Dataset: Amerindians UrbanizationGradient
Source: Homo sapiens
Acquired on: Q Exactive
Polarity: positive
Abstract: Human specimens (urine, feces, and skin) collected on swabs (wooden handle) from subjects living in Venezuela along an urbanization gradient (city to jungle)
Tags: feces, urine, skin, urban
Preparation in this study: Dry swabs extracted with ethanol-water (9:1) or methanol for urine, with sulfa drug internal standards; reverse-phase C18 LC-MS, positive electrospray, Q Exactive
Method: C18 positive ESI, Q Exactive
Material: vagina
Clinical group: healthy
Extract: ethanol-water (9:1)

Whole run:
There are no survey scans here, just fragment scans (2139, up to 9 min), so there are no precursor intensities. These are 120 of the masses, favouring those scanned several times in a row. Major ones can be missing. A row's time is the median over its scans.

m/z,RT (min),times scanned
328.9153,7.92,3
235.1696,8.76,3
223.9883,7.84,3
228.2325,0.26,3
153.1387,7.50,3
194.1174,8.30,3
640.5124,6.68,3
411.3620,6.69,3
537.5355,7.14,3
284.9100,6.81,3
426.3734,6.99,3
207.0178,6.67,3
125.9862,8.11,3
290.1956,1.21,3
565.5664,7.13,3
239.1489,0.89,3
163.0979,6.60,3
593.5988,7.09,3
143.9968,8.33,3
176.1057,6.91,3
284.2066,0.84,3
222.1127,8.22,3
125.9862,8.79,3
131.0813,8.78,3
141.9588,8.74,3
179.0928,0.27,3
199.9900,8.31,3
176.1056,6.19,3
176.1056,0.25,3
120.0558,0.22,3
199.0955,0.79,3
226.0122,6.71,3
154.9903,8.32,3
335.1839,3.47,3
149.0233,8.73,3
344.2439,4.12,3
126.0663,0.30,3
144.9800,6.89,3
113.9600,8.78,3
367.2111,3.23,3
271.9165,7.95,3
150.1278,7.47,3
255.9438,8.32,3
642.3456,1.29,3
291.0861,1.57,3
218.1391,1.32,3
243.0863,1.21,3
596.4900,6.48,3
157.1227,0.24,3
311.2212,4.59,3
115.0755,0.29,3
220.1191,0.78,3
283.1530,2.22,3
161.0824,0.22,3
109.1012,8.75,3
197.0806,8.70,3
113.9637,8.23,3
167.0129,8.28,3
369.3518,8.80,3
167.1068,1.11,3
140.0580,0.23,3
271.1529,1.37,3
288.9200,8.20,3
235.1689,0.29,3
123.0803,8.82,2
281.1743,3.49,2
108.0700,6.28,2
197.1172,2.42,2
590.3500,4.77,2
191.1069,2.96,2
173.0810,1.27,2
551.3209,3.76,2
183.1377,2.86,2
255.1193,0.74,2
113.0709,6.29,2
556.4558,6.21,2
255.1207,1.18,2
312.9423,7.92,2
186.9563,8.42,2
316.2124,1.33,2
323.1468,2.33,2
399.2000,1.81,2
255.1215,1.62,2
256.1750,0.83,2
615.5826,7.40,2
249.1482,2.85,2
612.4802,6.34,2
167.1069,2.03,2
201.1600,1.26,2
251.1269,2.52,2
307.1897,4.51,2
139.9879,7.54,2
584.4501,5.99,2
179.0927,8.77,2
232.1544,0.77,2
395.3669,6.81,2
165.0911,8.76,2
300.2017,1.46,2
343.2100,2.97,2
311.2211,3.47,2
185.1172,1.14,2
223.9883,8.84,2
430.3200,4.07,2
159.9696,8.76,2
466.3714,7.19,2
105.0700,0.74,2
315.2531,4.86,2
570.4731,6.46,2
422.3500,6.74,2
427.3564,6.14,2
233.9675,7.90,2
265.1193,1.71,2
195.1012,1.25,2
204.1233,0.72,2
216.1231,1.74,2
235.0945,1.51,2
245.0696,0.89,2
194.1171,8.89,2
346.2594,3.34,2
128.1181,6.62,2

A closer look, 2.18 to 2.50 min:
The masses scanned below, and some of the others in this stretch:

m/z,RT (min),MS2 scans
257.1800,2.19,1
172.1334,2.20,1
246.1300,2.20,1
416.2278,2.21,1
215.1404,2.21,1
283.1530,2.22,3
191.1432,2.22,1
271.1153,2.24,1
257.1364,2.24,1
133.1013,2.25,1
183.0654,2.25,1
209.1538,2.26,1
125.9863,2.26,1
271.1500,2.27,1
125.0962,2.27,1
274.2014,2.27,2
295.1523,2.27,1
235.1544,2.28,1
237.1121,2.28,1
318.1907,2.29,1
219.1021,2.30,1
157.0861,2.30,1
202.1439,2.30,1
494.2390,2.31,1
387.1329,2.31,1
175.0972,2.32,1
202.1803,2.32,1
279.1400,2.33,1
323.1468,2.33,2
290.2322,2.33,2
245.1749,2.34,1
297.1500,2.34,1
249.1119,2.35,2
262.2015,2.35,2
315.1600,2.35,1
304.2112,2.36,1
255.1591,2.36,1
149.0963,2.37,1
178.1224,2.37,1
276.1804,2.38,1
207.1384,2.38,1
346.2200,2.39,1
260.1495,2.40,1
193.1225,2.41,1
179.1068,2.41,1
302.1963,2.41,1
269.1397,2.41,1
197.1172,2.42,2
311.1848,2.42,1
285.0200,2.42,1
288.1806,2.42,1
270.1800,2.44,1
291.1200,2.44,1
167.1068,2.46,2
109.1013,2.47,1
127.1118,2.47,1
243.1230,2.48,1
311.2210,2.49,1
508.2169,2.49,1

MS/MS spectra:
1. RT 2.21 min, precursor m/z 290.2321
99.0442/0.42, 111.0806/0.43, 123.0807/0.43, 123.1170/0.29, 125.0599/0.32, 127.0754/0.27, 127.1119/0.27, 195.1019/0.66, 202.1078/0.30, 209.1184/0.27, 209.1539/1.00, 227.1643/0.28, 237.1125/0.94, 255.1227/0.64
Ion formula probably C15H32NO4+. (p = 0.61).
Annotated peaks: m/z 99.0442 C5H7O2+; m/z 111.0806 C7H11O+; m/z 123.1170 C9H15+; m/z 125.0599 C7H9O2+; m/z 127.0754 C7H11O2+; m/z 127.1119 C8H15O+ loss of C7H17NO3; m/z 209.1539 C13H21O2+; m/z 227.1643 C13H23O3+

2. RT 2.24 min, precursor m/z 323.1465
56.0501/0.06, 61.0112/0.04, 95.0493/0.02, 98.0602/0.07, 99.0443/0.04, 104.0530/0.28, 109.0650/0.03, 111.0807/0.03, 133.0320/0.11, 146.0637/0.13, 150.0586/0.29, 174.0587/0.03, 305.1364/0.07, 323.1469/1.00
Ion formula C15H24NaO6+; adduct and structure open. This scan alone may not settle the call.

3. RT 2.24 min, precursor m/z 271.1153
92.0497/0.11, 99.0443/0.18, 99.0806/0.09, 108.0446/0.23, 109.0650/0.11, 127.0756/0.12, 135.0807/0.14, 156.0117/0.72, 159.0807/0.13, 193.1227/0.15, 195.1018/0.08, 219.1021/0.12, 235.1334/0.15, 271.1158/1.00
Ion formula probably C11H20NaO6+. The call may need more than this one scan. Much of the strong signal is not assigned to this ion.

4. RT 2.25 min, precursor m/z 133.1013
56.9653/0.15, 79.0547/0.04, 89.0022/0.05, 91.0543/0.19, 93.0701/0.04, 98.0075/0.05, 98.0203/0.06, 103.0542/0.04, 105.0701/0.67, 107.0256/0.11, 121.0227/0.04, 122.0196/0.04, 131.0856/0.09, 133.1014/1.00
Ion formula C10H13+; adduct and structure open. (p = 1.00).
Annotated peaks: m/z 79.0547 C6H7+ loss of C4H6; m/z 91.0543 C7H7+ loss of C3H6; m/z 93.0701 C7H9+ loss of C3H4; m/z 103.0542 C8H7+ loss of C2H6; m/z 105.0701 C8H9+ loss of C2H4

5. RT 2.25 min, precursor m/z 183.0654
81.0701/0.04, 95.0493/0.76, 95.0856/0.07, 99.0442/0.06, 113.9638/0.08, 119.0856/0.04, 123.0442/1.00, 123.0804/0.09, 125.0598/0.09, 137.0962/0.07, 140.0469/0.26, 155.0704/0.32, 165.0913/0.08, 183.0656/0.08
C9H11O4+; most likely C9H10O4 as [M+H]+. No structure assigned. (p = 0.96).
Annotated peaks: m/z 81.0701 C6H9+ loss of C3H2O4; m/z 95.0493 C6H7O+ loss of C3H4O3; m/z 95.0856 C7H11+ loss of C2O4; m/z 99.0442 C5H7O2+ loss of C4H4O2; m/z 123.0442 C7H7O2+ loss of C2H4O2; m/z 125.0598 C7H9O2+ loss of C2H2O2; m/z 140.0469 C7H8O3+•; m/z 155.0704 C8H11O3+ loss of CO; m/z 183.0656 C9H11O4+ precursor
Structure candidates for C9H10O4 [M+H]+, most likely first: Syringaldehyde, COc1cc(C=O)cc(OC)c1O: 28%; 5-hydroxy-2,4-dimethoxybenzaldehyde, COc1cc(OC)c(C=O)cc1O: 3%; 4-hydroxy-2,5-dimethoxybenzaldehyde, COc1cc(C=O)c(OC)cc1O: 3%; none of these: 66%

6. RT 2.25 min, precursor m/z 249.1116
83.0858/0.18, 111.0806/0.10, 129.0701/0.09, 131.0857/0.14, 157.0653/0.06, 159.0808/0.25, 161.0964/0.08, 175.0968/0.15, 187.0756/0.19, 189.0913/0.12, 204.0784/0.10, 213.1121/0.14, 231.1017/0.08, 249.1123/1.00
Ion formula C14H17O4+; adduct and structure open. (p = 1.00).
Annotated peaks: m/z 83.0858 C6H11+ loss of C8H6O4; m/z 111.0806 C7H11O+ loss of C7H6O3; m/z 129.0701 C10H9+ loss of C4H8O4; m/z 131.0857 C10H11+ loss of C4H6O4; m/z 157.0653 C11H9O+ loss of C3H8O3; m/z 159.0808 C11H11O+ loss of C3H6O3; m/z 161.0964 C11H13O+ loss of C3H4O3; m/z 187.0756 C12H11O2+ loss of C2H6O2; m/z 189.0913 C12H13O2+ loss of C2H4O2; m/z 204.0784 C12H12O3+•; m/z 231.1017 C14H15O3+ loss of H2O; m/z 249.1123 C14H17O4+ precursor

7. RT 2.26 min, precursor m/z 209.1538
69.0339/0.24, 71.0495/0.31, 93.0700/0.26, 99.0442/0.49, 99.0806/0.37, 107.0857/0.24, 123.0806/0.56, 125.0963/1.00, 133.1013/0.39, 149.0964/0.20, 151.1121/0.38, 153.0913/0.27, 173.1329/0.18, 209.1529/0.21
Ion formula C13H21O2+; adduct and structure open. (p = 1.00).
Annotated peaks: m/z 69.0339 C4H5O+ loss of C9H16O; m/z 71.0495 C4H7O+ loss of C9H14O; m/z 93.0700 C7H9+ loss of C6H12O2; m/z 99.0442 C5H7O2+ loss of C8H14; m/z 99.0806 C6H11O+ loss of C7H10O; m/z 107.0857 C8H11+ loss of C5H10O2; m/z 149.0964 C10H13O+ loss of C3H8O; m/z 151.1121 C10H15O+ loss of C3H6O; m/z 153.0913 C9H13O2+ loss of C4H8; m/z 173.1329 C13H17+ loss of 2 H2O; m/z 209.1529 C13H21O2+ precursor

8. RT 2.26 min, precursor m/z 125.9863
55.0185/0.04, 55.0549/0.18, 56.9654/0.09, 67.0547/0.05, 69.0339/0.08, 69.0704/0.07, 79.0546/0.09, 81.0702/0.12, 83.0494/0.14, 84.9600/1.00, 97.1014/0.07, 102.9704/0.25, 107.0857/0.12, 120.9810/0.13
Not annotated.

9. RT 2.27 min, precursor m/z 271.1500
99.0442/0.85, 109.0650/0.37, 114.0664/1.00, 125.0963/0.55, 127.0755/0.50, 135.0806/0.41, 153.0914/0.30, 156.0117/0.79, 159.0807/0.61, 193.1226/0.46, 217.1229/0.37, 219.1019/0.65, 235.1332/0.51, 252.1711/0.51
No confident match or formula.

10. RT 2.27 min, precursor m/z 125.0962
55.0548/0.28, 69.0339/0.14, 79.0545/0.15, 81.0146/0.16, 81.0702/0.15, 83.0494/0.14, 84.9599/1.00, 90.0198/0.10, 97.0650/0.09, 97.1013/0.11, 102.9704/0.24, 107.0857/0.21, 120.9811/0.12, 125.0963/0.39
Ion formula probably C8H13O+. May be an in-source fragment.

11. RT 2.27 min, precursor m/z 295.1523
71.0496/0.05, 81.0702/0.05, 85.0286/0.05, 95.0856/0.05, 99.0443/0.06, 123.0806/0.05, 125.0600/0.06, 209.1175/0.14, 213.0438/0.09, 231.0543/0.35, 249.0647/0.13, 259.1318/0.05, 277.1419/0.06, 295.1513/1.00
C14H24NaO5+; most likely C14H24O5 as [M+Na]+. No structure assigned. This scan alone may not settle the call. (p = 0.75).
Annotated peaks: m/z 71.0496 C4H7O+; m/z 81.0702 C6H9+; m/z 85.0286 C4H5O2+; m/z 95.0856 C7H11+; m/z 99.0443 C5H7O2+ loss of C9H17NaO3; m/z 125.0600 C7H9O2+ loss of C7H15NaO3; m/z 209.1175 C12H17O3+; m/z 277.1419 C14H22NaO4+ loss of H2O; m/z 295.1513 C14H24NaO5+ precursor

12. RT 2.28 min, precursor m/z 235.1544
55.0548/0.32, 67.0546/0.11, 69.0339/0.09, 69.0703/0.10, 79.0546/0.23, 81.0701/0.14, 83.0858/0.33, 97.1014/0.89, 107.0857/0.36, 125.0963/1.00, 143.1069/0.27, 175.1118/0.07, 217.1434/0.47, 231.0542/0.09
Tentatively the lipid MG 8:0;O (C11H22O5, [M+H]+). (p = 0.76).
Annotated peaks: m/z 55.0548 C4H7+ loss of C7H16O5; m/z 67.0546 C5H7+; m/z 69.0339 C4H5O+; m/z 69.0703 C5H9+ loss of C6H14O5; m/z 79.0546 C6H7+; m/z 81.0701 C6H9+; m/z 83.0858 C6H11+ loss of C5H12O5; m/z 97.1014 C7H13+ loss of C4H10O5; m/z 107.0857 C8H11+; m/z 143.1069 C8H15O2+ loss of C3H8O3; m/z 217.1434 C11H21O4+ loss of H2O

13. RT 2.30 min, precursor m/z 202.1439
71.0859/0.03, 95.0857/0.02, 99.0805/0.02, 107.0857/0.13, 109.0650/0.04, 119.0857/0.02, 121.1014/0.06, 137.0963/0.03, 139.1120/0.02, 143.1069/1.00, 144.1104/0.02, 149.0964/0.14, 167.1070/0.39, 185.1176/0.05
C10H20NO3+; most likely C10H16O3 as [M+NH4]+. No structure assigned. (p = 0.98).
Annotated peaks: m/z 107.0857 C8H11+; m/z 143.1069 C8H15O2+ loss of C2H5NO; m/z 149.0964 C10H13O+ loss of 2 H2O + NH3; m/z 167.1070 C10H15O2+ loss of H2O + NH3; m/z 185.1176 C10H17O3+ loss of NH3

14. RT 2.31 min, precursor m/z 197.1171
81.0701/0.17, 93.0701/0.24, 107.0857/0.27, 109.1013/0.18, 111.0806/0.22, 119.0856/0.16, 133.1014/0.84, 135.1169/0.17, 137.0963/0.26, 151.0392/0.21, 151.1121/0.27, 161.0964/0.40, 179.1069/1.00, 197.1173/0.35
C11H16O3, [M+H]+: Loliolide or an isomer (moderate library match). CC1(C)CC(O)CC2(C)OC(=O)C=C12.
Annotated peaks: m/z 81.0701 C6H9+ loss of C5H8O3; m/z 93.0701 C7H9+ loss of C4H8O3; m/z 107.0857 C8H11+ loss of C3H6O3; m/z 109.1013 C8H13+ loss of C3H4O3; m/z 119.0856 C9H11+ loss of C2H6O3; m/z 135.1169 C10H15+ loss of CH2O3; m/z 137.0963 C9H13O+ loss of C2H4O2; m/z 151.1121 C10H15O+ loss of CH2O2; m/z 161.0964 C11H13O+ loss of 2 H2O; m/z 179.1069 C11H15O2+ loss of H2O; m/z 197.1173 C11H17O3+ precursor

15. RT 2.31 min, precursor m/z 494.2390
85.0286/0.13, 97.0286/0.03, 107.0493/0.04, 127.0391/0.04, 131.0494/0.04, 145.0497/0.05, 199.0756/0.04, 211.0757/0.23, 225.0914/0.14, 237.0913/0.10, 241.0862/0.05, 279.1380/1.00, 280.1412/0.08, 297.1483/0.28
C25H36NO9+; most likely C25H32O9 as [M+NH4]+. No structure assigned. Much of the strong signal is not assigned to this ion.

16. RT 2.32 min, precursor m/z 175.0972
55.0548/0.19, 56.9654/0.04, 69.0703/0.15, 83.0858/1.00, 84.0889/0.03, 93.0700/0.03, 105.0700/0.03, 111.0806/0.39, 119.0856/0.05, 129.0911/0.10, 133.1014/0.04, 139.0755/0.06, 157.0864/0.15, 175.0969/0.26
Suberic acid, C8H14O4, [M+H]+, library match (level 2). SMILES O=C(O)CCCCCCC(=O)O Isomers are not excluded.
Annotated peaks: m/z 55.0548 C4H7+ loss of C4H8O4; m/z 69.0703 C5H9+ loss of C3H6O4; m/z 83.0858 C6H11+ loss of C2H4O4; m/z 93.0700 C7H9+; m/z 111.0806 C7H11O+ loss of CH2O2 + H2O; m/z 129.0911 C7H13O2+ loss of CH2O2; m/z 139.0755 C8H11O2+ loss of 2 H2O; m/z 157.0864 C8H13O3+ loss of H2O; m/z 175.0969 C8H15O4+ precursor

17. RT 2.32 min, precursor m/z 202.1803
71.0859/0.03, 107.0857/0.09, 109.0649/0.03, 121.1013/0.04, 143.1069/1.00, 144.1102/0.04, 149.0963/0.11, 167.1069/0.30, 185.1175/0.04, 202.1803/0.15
[M]+ of C11H24NO2, probably Hexanoylcholine, CCCCCC(=O)OCC[N+](C)(C)C. (p = 0.72). Class: Organonitrogen compounds.
Annotated peaks: m/z 107.0857 C8H11+; m/z 143.1069 C8H15O2+ loss of C3H9N; m/z 202.1803 C11H24NO2+ precursor
Structure candidates for C11H24NO2 [M]+, most likely first: Hexanoylcholine, CCCCCC(=O)OCC[N+](C)(C)C: 72%; none of these: 28%

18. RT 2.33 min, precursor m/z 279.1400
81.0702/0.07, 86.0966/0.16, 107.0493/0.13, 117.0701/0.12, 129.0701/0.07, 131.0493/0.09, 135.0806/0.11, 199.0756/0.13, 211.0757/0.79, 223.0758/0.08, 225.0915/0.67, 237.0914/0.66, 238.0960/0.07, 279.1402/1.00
Fragments with one fitting formula: 129.0701 C10H9+, 117.0701 C9H9+, 81.0702 C6H9+.

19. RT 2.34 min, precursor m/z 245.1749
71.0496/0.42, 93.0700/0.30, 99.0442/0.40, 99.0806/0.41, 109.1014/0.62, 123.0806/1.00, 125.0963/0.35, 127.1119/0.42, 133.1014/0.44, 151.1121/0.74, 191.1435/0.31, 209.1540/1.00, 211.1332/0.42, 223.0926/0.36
C13H25O4+; most likely C13H24O4 as [M+H]+. No structure assigned. (p = 0.95).
Annotated peaks: m/z 71.0496 C4H7O+ loss of C9H18O3; m/z 93.0700 C7H9+; m/z 99.0442 C5H7O2+ loss of C8H18O2; m/z 99.0806 C6H11O+ loss of C7H14O3; m/z 109.1014 C8H13+ loss of C5H12O4; m/z 127.1119 C8H15O+ loss of C5H10O3; m/z 151.1121 C10H15O+; m/z 191.1435 C13H19O+ loss of 3 H2O; m/z 209.1540 C13H21O2+ loss of 2 H2O; m/z 211.1332 C12H19O3+

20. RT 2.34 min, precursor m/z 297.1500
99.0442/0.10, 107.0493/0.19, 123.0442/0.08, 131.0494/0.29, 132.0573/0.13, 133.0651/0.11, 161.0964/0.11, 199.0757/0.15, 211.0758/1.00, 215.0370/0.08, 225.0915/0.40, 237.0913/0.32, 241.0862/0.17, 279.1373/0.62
C19H21O3+; most likely C19H20O3 as [M+H]+. No structure assigned. (p = 0.97).
Annotated peaks: m/z 99.0442 C5H7O2+ loss of C14H14O; m/z 107.0493 C7H7O+ loss of C12H14O2; m/z 123.0442 C7H7O2+ loss of C12H14O; m/z 131.0494 C9H7O+ loss of C10H14O2; m/z 132.0573 C9H8O+•; m/z 133.0651 C9H9O+ loss of C10H12O2; m/z 161.0964 C11H13O+ loss of C8H8O2; m/z 199.0757 C13H11O2+ loss of C6H10O; m/z 211.0758 C14H11O2+ loss of C5H10O; m/z 225.0915 C15H13O2+ loss of C4H8O; m/z 237.0913 C16H13O2+ loss of C3H8O; m/z 241.0862 C15H13O3+ loss of C4H8; m/z 279.1373 C19H19O2+ loss of H2O

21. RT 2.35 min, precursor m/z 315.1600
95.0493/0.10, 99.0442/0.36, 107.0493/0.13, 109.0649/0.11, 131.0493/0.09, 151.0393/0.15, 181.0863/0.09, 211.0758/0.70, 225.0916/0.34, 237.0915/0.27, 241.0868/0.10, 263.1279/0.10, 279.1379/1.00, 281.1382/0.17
C19H23O4+; most likely C19H22O4 as [M+H]+. No structure assigned. (p = 0.79).
Annotated peaks: m/z 95.0493 C6H7O+; m/z 99.0442 C5H7O2+; m/z 107.0493 C7H7O+; m/z 109.0649 C7H9O+; m/z 131.0493 C9H7O+ loss of C10H16O3; m/z 151.0393 C8H7O3+ loss of C11H16O; m/z 181.0863 C10H13O3+ loss of C9H10O; m/z 211.0758 C14H11O2+ loss of C5H12O2; m/z 225.0916 C15H13O2+ loss of C4H10O2; m/z 237.0915 C16H13O2+; m/z 241.0868 C15H13O3+ loss of C4H10O; m/z 263.1279 C15H19O4+ loss of C4H4; m/z 279.1379 C19H19O2+ loss of 2 H2O

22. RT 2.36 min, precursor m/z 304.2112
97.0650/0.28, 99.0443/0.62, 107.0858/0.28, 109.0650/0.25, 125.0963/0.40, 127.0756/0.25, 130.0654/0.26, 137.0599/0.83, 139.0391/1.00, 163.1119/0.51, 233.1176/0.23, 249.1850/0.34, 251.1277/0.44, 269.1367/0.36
Tentatively the lipid CAR 8:0;O (C15H29NO5, [M+H]+). This scan alone may not settle the call. (p = 0.64).
Annotated peaks: m/z 97.0650 C6H9O+; m/z 99.0443 C5H7O2+; m/z 107.0858 C8H11+; m/z 109.0650 C7H9O+; m/z 127.0756 C7H11O2+ loss of C8H19NO3; m/z 130.0654 C9H8N+; m/z 137.0599 C8H9O2+; m/z 139.0391 C7H7O3+; m/z 163.1119 C11H15O+

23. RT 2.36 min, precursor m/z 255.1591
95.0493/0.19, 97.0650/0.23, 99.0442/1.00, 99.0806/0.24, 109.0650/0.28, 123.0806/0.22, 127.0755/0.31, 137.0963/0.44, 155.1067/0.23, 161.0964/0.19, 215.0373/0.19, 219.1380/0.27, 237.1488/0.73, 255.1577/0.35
Ion formula C14H23O4+; adduct and structure open. (p = 0.91).
Annotated peaks: m/z 95.0493 C6H7O+ loss of C8H16O3; m/z 97.0650 C6H9O+ loss of C8H14O3; m/z 99.0442 C5H7O2+ loss of C9H16O2; m/z 99.0806 C6H11O+ loss of C8H12O3; m/z 109.0650 C7H9O+ loss of C7H14O3; m/z 127.0755 C7H11O2+ loss of C7H12O2; m/z 137.0963 C9H13O+ loss of C5H10O3; m/z 155.1067 C9H15O2+ loss of C5H8O2; m/z 161.0964 C11H13O+; m/z 219.1380 C14H19O2+ loss of 2 H2O; m/z 237.1488 C14H21O3+ loss of H2O; m/z 255.1577 C14H23O4+ precursor

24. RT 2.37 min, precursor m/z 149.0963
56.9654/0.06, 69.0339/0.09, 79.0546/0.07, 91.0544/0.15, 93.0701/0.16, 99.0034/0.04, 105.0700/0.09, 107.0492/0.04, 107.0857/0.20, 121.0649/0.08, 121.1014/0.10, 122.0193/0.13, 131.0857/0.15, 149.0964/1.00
Ion formula C10H13O+; adduct and structure open. (p = 1.00).
Annotated peaks: m/z 69.0339 C4H5O+ loss of C6H8; m/z 79.0546 C6H7+ loss of C4H6O; m/z 91.0544 C7H7+ loss of C3H6O; m/z 93.0701 C7H9+ loss of C3H4O; m/z 105.0700 C8H9+ loss of C2H4O; m/z 107.0492 C7H7O+ loss of C3H6; m/z 107.0857 C8H11+ loss of C2H2O; m/z 121.0649 C8H9O+ loss of C2H4; m/z 131.0857 C10H11+ loss of H2O; m/z 149.0964 C10H13O+ precursor

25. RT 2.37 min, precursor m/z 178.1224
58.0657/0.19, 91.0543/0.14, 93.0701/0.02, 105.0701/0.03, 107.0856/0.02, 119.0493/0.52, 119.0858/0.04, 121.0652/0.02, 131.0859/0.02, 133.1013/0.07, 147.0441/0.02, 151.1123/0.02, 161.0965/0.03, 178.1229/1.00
Ion formula C11H16NO+; adduct and structure open. (p = 1.00).
Annotated peaks: m/z 58.0657 C3H8N+ loss of C8H8O; m/z 91.0543 C7H7+ loss of C4H9NO; m/z 93.0701 C7H9+ loss of C4H7NO; m/z 105.0701 C8H9+ loss of C3H7NO; m/z 107.0856 C8H11+ loss of C3H5NO; m/z 119.0493 C8H7O+ loss of C3H9N; m/z 119.0858 C9H11+ loss of C2H5NO; m/z 131.0859 C10H11+ loss of CH5NO; m/z 161.0965 C11H13O+ loss of NH3; m/z 178.1229 C11H16NO+ precursor
Structure candidates for C11H16NO [M]+, most likely first: (2-formylphenyl)methyl-trimethylazanium, C[N+](C)(C)Cc1ccccc1C=O: 16%; trimethyl(phenacyl)azanium, C[N+](C)(C)CC(=O)c1ccccc1: 9%; (3-formylphenyl)methyl-trimethylazanium, C[N+](C)(C)Cc1cccc(C=O)c1: 6%; none of these: 69%

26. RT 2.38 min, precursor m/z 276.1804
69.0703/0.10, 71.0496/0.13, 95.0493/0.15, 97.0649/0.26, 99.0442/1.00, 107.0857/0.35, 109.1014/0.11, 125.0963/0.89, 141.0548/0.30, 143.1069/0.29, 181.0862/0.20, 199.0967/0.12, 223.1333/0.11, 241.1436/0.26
C13H26NO5+; most likely C13H22O5 as [M+NH4]+. No structure assigned. (p = 0.98).
Annotated peaks: m/z 69.0703 C5H9+; m/z 71.0496 C4H7O+; m/z 95.0493 C6H7O+; m/z 97.0649 C6H9O+ loss of C7H17NO4; m/z 99.0442 C5H7O2+ loss of C8H19NO3; m/z 107.0857 C8H11+; m/z 109.1014 C8H13+ loss of C5H13NO5; m/z 141.0548 C7H9O3+; m/z 143.1069 C8H15O2+ loss of C5H11NO3; m/z 181.0862 C10H13O3+; m/z 199.0967 C10H15O4+; m/z 223.1333 C13H19O3+ loss of 2 H2O + NH3; m/z 241.1436 C13H21O4+ loss of H2O + NH3

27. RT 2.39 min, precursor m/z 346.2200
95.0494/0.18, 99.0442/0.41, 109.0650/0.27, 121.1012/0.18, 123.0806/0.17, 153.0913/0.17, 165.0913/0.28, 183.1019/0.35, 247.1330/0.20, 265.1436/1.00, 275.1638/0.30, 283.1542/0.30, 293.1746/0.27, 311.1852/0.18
C17H32NO6+; most likely C17H28O6 as [M+NH4]+. No structure assigned. This scan alone may not settle the call. (p = 0.85).
Annotated peaks: m/z 95.0494 C6H7O+; m/z 99.0442 C5H7O2+; m/z 109.0650 C7H9O+; m/z 153.0913 C9H13O2+ loss of C8H19NO4; m/z 165.0913 C10H13O2+; m/z 183.1019 C10H15O3+ loss of C7H17NO3; m/z 247.1330 C15H19O3+; m/z 265.1436 C15H21O4+; m/z 275.1638 C17H23O3+; m/z 283.1542 C15H23O5+; m/z 293.1746 C17H25O4+ loss of 2 H2O + NH3; m/z 311.1852 C17H27O5+ loss of H2O + NH3

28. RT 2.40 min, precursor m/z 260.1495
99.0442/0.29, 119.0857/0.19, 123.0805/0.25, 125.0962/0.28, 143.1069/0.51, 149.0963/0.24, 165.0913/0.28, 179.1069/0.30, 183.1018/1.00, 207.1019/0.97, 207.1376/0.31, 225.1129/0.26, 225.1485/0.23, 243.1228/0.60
C12H22NO5+; most likely C12H18O5 as [M+NH4]+. No structure assigned. (p = 0.99).
Annotated peaks: m/z 99.0442 C5H7O2+ loss of C7H15NO3; m/z 119.0857 C9H11+; m/z 143.1069 C8H15O2+ loss of C4H7NO3; m/z 149.0963 C10H13O+; m/z 165.0913 C10H13O2+; m/z 179.1069 C11H15O2+; m/z 183.1018 C10H15O3+ loss of C2H7NO2; m/z 207.1019 C12H15O3+ loss of 2 H2O + NH3; m/z 225.1129 C12H17O4+ loss of H2O + NH3; m/z 243.1228 C12H19O5+ loss of NH3

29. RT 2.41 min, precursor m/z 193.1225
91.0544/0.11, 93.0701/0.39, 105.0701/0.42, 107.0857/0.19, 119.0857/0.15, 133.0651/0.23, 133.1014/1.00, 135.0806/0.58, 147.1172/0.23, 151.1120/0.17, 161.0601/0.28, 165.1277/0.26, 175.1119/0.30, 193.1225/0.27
Ion formula C12H17O2+; adduct and structure open. (p = 1.00).
Annotated peaks: m/z 91.0544 C7H7+ loss of C5H10O2; m/z 93.0701 C7H9+ loss of C5H8O2; m/z 105.0701 C8H9+ loss of C4H8O2; m/z 107.0857 C8H11+ loss of C4H6O2; m/z 119.0857 C9H11+ loss of C3H6O2; m/z 133.0651 C9H9O+ loss of C3H8O; m/z 147.1172 C11H15+ loss of CH2O2; m/z 151.1120 C10H15O+ loss of C2H2O; m/z 165.1277 C11H17O+ loss of CO; m/z 175.1119 C12H15O+ loss of H2O; m/z 193.1225 C12H17O2+ precursor

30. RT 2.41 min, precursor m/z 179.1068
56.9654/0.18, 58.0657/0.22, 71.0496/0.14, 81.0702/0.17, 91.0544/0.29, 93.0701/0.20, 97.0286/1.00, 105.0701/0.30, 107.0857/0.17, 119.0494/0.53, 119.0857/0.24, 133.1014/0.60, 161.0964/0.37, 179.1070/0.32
Comes out with scan 14, and the two masses fit one molecule, C11H16O3, as [M+H]+ there and [M+H-H2O]+ here. So this ion is probably C11H15O2+.
Annotated peaks: m/z 71.0496 C4H7O+ loss of C7H8O; m/z 81.0702 C6H9+ loss of C5H6O2; m/z 91.0544 C7H7+ loss of C4H8O2; m/z 93.0701 C7H9+ loss of C4H6O2; m/z 97.0286 C5H5O2+ loss of C6H10; m/z 105.0701 C8H9+ loss of C3H6O2; m/z 107.0857 C8H11+ loss of C3H4O2; m/z 119.0494 C8H7O+ loss of C3H8O; m/z 119.0857 C9H11+ loss of C2H4O2; m/z 161.0964 C11H13O+ loss of H2O; m/z 179.1070 C11H15O2+ precursor

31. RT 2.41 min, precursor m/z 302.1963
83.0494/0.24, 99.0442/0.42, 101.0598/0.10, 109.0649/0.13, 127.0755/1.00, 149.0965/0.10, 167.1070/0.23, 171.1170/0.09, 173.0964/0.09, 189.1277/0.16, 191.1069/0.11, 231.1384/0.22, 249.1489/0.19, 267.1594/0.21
C15H28NO5+; most likely C15H24O5 as [M+NH4]+. No structure assigned. (p = 0.99).
Annotated peaks: m/z 83.0494 C5H7O+; m/z 99.0442 C5H7O2+; m/z 101.0598 C5H9O2+; m/z 109.0649 C7H9O+ loss of C8H19NO4; m/z 127.0755 C7H11O2+ loss of C8H17NO3; m/z 149.0965 C10H13O+; m/z 167.1070 C10H15O2+ loss of C5H13NO3; m/z 171.1170 C13H15+; m/z 173.0964 C12H13O+; m/z 189.1277 C13H17O+; m/z 191.1069 C12H15O2+; m/z 231.1384 C15H19O2+; m/z 249.1489 C15H21O3+ loss of 2 H2O + NH3; m/z 267.1594 C15H23O4+ loss of H2O + NH3
Structure candidates for C15H24O5 [M+NH4]+, most likely first: 14-hydroxypentadecane-2,5,8,11-tetrone, CC(=O)CCC(=O)CCC(=O)CCC(=O)CCC(C)O: 15%; none of these: 85%

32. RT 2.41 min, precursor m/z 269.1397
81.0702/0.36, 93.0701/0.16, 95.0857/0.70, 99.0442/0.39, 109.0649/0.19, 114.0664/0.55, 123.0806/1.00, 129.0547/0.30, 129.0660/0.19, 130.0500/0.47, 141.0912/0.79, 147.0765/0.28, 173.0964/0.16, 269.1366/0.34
C14H21O5+; most likely C14H20O5 as [M+H]+. No structure assigned. (p = 0.86).
Annotated peaks: m/z 81.0702 C6H9+ loss of C8H12O5; m/z 93.0701 C7H9+ loss of C7H12O5; m/z 95.0857 C7H11+ loss of C7H10O5; m/z 99.0442 C5H7O2+ loss of C9H14O3; m/z 109.0649 C7H9O+ loss of C7H12O4; m/z 129.0547 C6H9O3+ loss of C8H12O2; m/z 141.0912 C8H13O2+ loss of C6H8O3; m/z 173.0964 C12H13O+; m/z 269.1366 C14H21O5+ precursor
Structure candidates for C14H20O5 [M+H]+, most likely first: CC1(C2CCC(C3(C)CCC(=O)O3)O2)CCC(=O)O1: 12%; none of these: 88%

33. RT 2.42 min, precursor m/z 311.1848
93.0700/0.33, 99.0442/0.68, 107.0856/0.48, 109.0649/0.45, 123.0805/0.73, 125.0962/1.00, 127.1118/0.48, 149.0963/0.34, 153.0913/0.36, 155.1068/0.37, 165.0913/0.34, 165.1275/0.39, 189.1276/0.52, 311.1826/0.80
Comes out with scan 27, and the two masses fit one molecule, C17H28O6, as [M+NH4]+ there and [M+H-H2O]+ here. Without that clue: Precursor loses C6H10O4 to 165.1275. Ranked ion formulas (unconfirmed): C17H27O5+, score 0.87. If C17H27O5+: fragments: 189.1276 C13H17O+, 165.1275 C11H17O+, 165.0913 C10H13O2+, 155.1068 C9H15O2+, 153.0913 C9H13O2+, 149.0963 C10H13O+, 127.1118 C8H15O+, 109.0649 C7H9O+, 107.0856 C8H11+, 99.0442 C5H7O2+, 93.0700 C7H9+. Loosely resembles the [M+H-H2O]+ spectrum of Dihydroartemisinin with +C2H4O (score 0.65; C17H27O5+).

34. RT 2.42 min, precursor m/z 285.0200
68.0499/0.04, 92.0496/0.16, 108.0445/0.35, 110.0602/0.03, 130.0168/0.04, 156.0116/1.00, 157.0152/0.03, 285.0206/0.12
[M+H]+, C10H9ClN4O2S, n1nc(Cl)ccc1NS(=O)(=O)c1ccc(N)cc1, Sulfachloropyridazine [level 2] Could also be Sulfaclozine (Nc1ccc(S(=O)(=O)Nc2cncc(Cl)n2)cc1).
Annotated peaks: m/z 68.0499 C4H6N+; m/z 92.0496 C6H6N+ loss of C4H4ClN3O2S; m/z 108.0445 C6H6NO+ loss of C4H4ClN3OS; m/z 110.0602 C6H8NO+ loss of C4H2ClN3OS; m/z 130.0168 C4H5ClN3+ loss of C6H5NO2S; m/z 156.0116 C6H6NO2S+ loss of C4H4ClN3; m/z 285.0206 C10H10ClN4O2S+ precursor

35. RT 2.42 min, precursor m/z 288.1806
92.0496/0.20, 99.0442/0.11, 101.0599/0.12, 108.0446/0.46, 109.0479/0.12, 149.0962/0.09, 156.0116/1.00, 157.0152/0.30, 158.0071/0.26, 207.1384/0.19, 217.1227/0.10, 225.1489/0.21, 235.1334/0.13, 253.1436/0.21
C14H26NO5+; most likely C14H25NO5 as [M+H]+. No structure assigned. (p = 0.81). Class: Carboxylic acids and derivatives. This scan alone may not settle the call.
Annotated peaks: m/z 92.0496 C6H6N+; m/z 99.0442 C5H7O2+ loss of C9H19NO3; m/z 101.0599 C5H9O2+ loss of C9H17NO3; m/z 108.0446 C6H6NO+; m/z 149.0962 C10H13O+; m/z 207.1384 C13H19O2+; m/z 217.1227 C14H17O2+; m/z 225.1489 C13H21O3+ loss of CH5NO2; m/z 235.1334 C14H19O3+ loss of 2 H2O + NH3; m/z 253.1436 C14H21O4+ loss of H2O + NH3

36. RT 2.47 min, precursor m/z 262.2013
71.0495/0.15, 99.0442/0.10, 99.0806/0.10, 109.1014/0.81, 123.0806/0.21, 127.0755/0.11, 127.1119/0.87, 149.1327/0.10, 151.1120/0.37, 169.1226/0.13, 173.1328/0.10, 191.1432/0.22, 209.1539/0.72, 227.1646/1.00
Comes out with scan 19, and the two masses fit one molecule, C13H24O4, as [M+H]+ there and [M+NH4]+ here. So this ion is probably C13H28NO4+.
Annotated peaks: m/z 71.0495 C4H7O+ loss of C9H21NO3; m/z 99.0442 C5H7O2+; m/z 99.0806 C6H11O+ loss of C7H17NO3; m/z 109.1014 C8H13+; m/z 127.0755 C7H11O2+; m/z 127.1119 C8H15O+ loss of C5H13NO3; m/z 149.1327 C11H17+; m/z 151.1120 C10H15O+; m/z 169.1226 C10H17O2+; m/z 173.1328 C13H17+; m/z 191.1432 C13H19O+; m/z 209.1539 C13H21O2+ loss of 2 H2O + NH3; m/z 227.1646 C13H23O3+ loss of H2O + NH3
Structure candidates for C13H24O4 [M+NH4]+, most likely first: CC(=O)CCC(O)C1(C)CCC(C(C)(C)O)O1: 11%; none of these: 89%

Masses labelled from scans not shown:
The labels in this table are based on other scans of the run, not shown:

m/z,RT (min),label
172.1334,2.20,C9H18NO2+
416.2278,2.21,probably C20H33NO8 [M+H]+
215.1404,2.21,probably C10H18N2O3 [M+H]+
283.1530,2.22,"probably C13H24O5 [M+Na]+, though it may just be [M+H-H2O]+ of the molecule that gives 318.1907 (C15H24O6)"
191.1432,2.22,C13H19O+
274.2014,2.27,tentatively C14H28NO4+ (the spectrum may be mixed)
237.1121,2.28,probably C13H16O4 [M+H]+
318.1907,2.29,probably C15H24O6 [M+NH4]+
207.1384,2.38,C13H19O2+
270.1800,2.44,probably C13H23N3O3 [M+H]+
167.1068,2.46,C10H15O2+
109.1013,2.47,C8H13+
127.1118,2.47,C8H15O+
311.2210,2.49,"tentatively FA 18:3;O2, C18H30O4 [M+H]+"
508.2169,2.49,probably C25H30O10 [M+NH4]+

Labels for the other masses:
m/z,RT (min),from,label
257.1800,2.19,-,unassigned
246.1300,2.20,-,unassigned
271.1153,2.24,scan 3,tentatively C11H20NaO6+ (the spectrum may be mixed)
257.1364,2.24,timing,probably [M+Na]+ of the molecule that gives 235.1544 (tentatively MG 8:0;O)
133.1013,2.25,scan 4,C10H13+
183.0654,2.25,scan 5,probably C9H10O4 [M+H]+
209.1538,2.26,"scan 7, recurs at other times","C13H21O2+ (perhaps background, or a peak's tail)"
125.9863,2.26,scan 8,unassigned
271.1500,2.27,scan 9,unassigned
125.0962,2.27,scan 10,tentatively C8H13O+
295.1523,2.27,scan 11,probably C14H24O5 [M+Na]+
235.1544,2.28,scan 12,"tentatively MG 8:0;O, C11H22O5 [M+H]+"
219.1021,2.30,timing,probably [M+H-H2O]+ of the molecule that gives 237.1121 (C13H16O4)
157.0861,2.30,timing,probably [M+H-H2O]+ of the molecule that gives 175.0972 (putatively Suberic acid)
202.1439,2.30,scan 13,probably C10H16O3 [M+NH4]+
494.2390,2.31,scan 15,probably C25H32O9 [M+NH4]+ (the spectrum may be mixed)
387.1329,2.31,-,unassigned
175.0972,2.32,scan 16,"putatively Suberic acid, C8H14O4 [M+H]+"
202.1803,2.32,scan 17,"likely Hexanoylcholine, C11H24NO2 [M]+"
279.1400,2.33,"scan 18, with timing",probably [M+H-2H2O]+ of the molecule that gives 315.1600 (C19H22O4)
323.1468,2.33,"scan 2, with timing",probably [M+Na]+ of the molecule that gives 318.1907 (C15H24O6)
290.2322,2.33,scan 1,tentatively C15H32NO4+
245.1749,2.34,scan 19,probably C13H24O4 [M+H]+
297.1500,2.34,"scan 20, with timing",probably [M+H-H2O]+ of the molecule that gives 315.1600 (C19H22O4)
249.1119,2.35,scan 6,C14H17O4+
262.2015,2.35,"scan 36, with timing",probably [M+NH4]+ of the molecule that gives 245.1749 (C13H24O4)
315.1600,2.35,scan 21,probably C19H22O4 [M+H]+
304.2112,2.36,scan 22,"tentatively CAR 8:0;O, C15H29NO5 [M+H]+"
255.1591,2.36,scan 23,C14H23O4+
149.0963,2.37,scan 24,C10H13O+
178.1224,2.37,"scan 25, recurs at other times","C11H16NO+ (perhaps background, or a peak's tail)"
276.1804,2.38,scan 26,probably C13H22O5 [M+NH4]+
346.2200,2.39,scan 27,probably C17H28O6 [M+NH4]+
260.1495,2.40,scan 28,probably C12H18O5 [M+NH4]+
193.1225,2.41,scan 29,C12H17O2+
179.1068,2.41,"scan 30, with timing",probably [M+H-H2O]+ of the molecule that gives 197.1172 (tentatively Loliolide or an isomer)
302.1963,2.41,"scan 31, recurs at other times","probably C15H24O5 [M+NH4]+ (perhaps background, or a peak's tail)"
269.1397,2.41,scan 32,probably C14H20O5 [M+H]+
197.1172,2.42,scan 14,"tentatively Loliolide or an isomer, C11H16O3 [M+H]+"
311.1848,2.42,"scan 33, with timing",probably [M+H-H2O]+ of the molecule that gives 346.2200 (C17H28O6)
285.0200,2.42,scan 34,"putatively Sulfachloropyridazine or an isomer, C10H9ClN4O2S [M+H]+, often an added standard"
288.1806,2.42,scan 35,probably C14H25NO5 [M+H]+
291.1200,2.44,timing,probably [M+Na]+ of the molecule that gives 269.1397 (C14H20O5)
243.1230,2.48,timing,probably [M+H]+ of the molecule that gives 260.1495 (C12H18O5)

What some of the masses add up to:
- At 2.28 min, 2 masses probably come from one molecule, tentatively MG 8:0;O (C11H22O5): 235.1544 [M+H]+ and 257.1364 [M+Na]+.
- At 2.28 min, 2 masses probably come from one molecule, C13H16O4: 237.1121 [M+H]+ and 219.1021 [M+H-H2O]+.
- At 2.29 min, 2 masses probably come from one molecule, C15H24O6: 318.1907 [M+NH4]+ and 323.1468 [M+Na]+.
- At 2.32 min, 2 masses probably come from one molecule, putatively Suberic acid (C8H14O4): 175.0972 [M+H]+ and 157.0861 [M+H-H2O]+.
- At 2.34 min, 2 masses probably come from one molecule, C13H24O4: 245.1749 [M+H]+ and 262.2015 [M+NH4]+.
- At 2.35 min, 3 masses probably come from one molecule, C19H22O4: 315.1600 [M+H]+, 297.1500 [M+H-H2O]+ and 279.1400 [M+H-2H2O]+.
- At 2.39 min, 2 masses probably come from one molecule, C17H28O6: 346.2200 [M+NH4]+ and 311.1848 [M+H-H2O]+.
- At 2.40 min, 2 masses probably come from one molecule, C12H18O5: 260.1495 [M+NH4]+ and 243.1230 [M+H]+.
- At 2.41 min, 2 masses probably come from one molecule, C14H20O5: 269.1397 [M+H]+ and 291.1200 [M+Na]+.
- At 2.42 min, 2 masses probably come from one molecule, tentatively Loliolide or an isomer (C11H16O3): 197.1172 [M+H]+ and 179.1068 [M+H-H2O]+.